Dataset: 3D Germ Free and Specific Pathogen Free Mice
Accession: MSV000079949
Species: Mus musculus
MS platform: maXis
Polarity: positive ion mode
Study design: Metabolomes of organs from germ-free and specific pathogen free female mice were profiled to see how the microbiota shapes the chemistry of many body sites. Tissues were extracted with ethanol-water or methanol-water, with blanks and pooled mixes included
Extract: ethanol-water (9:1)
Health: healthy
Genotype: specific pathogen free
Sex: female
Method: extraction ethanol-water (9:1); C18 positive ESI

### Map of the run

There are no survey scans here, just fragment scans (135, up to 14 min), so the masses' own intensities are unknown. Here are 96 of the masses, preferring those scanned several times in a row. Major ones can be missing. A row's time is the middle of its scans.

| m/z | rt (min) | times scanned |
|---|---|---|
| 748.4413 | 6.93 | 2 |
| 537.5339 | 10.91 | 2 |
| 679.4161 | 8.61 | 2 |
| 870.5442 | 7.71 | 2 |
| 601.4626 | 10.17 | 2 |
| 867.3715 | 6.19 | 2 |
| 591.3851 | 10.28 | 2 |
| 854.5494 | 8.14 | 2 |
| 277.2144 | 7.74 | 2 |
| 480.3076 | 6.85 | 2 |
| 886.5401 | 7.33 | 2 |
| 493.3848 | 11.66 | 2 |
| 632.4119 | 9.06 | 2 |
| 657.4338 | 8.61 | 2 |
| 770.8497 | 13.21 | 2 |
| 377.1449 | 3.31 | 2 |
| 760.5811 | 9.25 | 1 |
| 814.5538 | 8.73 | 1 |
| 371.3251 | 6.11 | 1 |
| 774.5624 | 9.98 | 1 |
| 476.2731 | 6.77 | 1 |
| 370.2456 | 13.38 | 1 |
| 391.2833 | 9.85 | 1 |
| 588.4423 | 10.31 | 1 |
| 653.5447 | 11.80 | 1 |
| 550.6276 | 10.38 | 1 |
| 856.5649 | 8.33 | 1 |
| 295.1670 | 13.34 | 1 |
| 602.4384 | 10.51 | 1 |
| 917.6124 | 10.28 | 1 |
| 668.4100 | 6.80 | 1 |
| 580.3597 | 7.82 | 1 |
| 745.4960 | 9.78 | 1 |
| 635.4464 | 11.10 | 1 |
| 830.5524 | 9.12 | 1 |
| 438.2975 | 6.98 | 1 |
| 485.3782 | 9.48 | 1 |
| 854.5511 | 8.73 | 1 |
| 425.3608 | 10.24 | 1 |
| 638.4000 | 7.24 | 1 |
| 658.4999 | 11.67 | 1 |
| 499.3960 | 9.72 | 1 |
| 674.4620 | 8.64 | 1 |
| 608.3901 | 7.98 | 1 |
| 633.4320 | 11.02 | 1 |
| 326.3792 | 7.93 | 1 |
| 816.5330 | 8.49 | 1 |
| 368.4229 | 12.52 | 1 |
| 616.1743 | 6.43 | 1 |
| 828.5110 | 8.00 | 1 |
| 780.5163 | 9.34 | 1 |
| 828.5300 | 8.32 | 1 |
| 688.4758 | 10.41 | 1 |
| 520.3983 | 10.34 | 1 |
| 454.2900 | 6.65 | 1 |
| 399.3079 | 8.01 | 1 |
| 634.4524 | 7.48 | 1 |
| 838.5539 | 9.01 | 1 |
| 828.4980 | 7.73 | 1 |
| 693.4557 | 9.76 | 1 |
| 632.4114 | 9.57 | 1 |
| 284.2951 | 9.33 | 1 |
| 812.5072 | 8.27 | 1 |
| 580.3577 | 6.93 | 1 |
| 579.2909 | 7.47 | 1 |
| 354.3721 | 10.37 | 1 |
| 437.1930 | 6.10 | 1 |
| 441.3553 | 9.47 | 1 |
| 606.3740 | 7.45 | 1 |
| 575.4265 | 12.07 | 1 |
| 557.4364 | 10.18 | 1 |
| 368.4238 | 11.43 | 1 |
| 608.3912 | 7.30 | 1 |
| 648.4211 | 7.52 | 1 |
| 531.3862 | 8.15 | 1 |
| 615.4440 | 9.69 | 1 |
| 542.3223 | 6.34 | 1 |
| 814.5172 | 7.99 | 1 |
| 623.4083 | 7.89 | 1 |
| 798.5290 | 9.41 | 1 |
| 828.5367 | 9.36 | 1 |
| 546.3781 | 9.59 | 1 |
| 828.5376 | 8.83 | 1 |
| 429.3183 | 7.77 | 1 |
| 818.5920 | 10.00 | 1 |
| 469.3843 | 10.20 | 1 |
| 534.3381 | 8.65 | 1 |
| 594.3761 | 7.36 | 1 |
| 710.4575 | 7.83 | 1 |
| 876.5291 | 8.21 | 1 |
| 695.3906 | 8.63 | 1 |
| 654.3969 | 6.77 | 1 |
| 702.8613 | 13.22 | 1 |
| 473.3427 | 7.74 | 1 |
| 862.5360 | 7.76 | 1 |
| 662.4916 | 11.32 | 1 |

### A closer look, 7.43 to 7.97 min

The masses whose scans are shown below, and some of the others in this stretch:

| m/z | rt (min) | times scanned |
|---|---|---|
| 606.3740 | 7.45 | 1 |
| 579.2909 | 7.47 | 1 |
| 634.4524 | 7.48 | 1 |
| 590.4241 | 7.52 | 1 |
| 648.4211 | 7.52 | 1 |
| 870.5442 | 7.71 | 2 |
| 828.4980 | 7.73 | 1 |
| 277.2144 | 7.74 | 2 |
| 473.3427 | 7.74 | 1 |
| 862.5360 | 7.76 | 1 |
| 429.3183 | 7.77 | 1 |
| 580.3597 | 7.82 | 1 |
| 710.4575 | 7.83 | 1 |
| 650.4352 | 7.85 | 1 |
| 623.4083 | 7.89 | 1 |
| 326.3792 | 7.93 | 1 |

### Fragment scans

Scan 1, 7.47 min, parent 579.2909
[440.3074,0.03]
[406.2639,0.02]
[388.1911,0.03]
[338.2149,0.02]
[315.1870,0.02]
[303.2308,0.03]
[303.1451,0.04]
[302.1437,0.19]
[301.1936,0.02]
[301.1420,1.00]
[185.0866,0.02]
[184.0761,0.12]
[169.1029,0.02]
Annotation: Ion formula probably C32H44NaO8+. A better scan would help confirm this. (p = 0.83)

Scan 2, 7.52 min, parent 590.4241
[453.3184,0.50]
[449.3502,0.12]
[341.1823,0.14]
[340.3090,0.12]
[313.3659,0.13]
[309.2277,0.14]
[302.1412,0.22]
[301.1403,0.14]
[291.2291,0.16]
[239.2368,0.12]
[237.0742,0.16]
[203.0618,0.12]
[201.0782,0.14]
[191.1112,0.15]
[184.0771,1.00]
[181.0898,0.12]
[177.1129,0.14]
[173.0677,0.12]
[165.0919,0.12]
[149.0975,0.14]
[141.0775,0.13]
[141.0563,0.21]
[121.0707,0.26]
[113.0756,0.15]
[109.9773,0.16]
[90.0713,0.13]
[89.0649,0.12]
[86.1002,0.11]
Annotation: Low-mass fragments fit 165.0919 C10H13O2+. Formula: undetermined. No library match.

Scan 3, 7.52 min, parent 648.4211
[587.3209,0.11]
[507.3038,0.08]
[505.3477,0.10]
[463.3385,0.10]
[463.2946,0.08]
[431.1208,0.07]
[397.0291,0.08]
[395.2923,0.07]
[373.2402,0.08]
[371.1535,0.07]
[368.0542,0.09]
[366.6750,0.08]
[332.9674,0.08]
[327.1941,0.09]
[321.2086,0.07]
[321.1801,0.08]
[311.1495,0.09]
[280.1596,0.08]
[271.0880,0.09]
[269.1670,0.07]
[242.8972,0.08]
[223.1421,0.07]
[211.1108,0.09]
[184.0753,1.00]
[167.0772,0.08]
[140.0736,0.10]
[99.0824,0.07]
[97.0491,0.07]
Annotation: Likely the lipid PS 27:0 (C33H64NO10P, [M+H-H2O]+). (p = 0.74).
Peaks:
211.1108 C15H15O+
311.1495 C16H23O6+
395.2923 C20H44O5P+

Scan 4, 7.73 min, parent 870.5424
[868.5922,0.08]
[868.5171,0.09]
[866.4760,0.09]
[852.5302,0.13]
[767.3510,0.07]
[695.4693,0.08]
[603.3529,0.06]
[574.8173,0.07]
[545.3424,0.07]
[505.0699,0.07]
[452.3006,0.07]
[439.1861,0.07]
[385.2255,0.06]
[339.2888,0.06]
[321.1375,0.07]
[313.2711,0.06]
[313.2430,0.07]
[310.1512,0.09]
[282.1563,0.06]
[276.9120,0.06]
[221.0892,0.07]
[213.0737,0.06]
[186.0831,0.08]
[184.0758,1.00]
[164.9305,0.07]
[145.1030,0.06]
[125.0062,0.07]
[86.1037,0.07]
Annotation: Ion formula probably C46H81NO12P+. A better scan would help confirm this. (p = 0.80).
Peaks:
282.1563 C11H24NO7+
310.1512 C12H24NO8+
339.2888 C21H39O3+
439.1861 C22H32O7P+
452.3006 C25H42NO6+

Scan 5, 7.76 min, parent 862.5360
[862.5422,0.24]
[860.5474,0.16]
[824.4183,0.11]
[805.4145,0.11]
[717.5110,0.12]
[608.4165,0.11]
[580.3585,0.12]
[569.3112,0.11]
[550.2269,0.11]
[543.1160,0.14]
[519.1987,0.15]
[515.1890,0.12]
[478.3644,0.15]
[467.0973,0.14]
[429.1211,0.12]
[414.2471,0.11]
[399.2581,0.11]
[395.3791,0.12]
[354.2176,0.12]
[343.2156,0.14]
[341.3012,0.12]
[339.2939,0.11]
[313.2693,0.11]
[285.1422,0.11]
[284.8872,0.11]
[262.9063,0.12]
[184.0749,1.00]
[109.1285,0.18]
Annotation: Ion formula probably C49H78NNaO8P+. This ion alone may not settle the call.

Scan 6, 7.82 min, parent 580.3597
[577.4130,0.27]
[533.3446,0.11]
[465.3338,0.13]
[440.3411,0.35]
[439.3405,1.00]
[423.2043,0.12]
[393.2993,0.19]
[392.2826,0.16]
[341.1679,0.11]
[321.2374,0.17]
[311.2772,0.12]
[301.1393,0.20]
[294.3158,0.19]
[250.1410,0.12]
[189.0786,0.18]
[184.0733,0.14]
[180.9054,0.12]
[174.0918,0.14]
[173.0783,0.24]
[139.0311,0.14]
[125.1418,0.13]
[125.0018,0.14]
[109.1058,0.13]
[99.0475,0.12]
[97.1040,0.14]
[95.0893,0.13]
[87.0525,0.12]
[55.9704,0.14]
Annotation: Ion formula probably C28H55NO9P+. (p = 0.57).
Peaks:
174.0918 C11H12NO+
189.0786 C11H11NO2+•
294.3158 C20H40N+
301.1393 C11H26O7P+
393.2993 C24H41O4+
439.3405 C26H47O5+
465.3338 C24H50O6P+

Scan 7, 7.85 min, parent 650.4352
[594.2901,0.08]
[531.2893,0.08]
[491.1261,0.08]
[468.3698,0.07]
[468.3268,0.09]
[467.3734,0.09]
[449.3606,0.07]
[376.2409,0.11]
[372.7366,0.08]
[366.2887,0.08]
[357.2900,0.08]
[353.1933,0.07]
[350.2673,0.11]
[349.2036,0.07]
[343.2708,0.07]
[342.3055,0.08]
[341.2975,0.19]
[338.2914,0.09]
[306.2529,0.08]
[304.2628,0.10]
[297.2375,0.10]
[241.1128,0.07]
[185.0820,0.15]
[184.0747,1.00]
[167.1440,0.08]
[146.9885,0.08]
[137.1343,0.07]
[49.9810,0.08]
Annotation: Tentatively the lipid PC 25:1;O (C33H64NO9P, [M+H]+). A better scan would help confirm this. (p = 0.67).
Peaks:
167.1440 C11H19O+
304.2628 C20H34NO+
350.2673 C21H36NO3+
449.3606 C28H49O4+
467.3734 C28H51O5+
468.3698 C27H50NO5+

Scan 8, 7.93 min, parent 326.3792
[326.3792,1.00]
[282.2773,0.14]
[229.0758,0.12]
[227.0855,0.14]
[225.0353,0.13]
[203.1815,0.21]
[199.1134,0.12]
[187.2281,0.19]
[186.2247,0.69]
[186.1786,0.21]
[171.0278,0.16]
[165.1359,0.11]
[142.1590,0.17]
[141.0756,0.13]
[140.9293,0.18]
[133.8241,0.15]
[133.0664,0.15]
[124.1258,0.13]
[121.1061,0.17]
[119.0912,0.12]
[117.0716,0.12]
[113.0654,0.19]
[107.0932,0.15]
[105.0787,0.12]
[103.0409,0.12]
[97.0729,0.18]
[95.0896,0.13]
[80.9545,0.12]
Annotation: Ion formula C22H48N+; adduct and structure open. A better scan would help confirm this. Much of the strong signal is not assigned to this ion.

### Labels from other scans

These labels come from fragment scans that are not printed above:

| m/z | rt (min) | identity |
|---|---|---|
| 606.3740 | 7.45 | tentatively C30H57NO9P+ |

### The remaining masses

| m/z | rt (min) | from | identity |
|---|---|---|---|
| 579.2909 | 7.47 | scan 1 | tentatively C32H44NaO8+ |
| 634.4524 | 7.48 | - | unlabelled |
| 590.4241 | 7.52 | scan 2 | unlabelled |
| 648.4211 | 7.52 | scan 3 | likely PS 27:0, C33H64NO10P [M+H-H2O]+ |
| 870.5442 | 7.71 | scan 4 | tentatively C46H81NO12P+ |
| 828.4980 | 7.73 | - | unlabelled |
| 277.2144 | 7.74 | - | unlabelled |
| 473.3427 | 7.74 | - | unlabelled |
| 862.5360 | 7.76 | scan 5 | tentatively C49H78NNaO8P+ |
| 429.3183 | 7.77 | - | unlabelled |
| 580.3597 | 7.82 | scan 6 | tentatively C28H55NO9P+ |
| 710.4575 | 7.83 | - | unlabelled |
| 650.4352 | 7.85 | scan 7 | tentatively PC 25:1;O, C33H64NO9P [M+H]+ |
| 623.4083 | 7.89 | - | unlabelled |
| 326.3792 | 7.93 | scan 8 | probably C22H48N+ (the spectrum may be mixed) |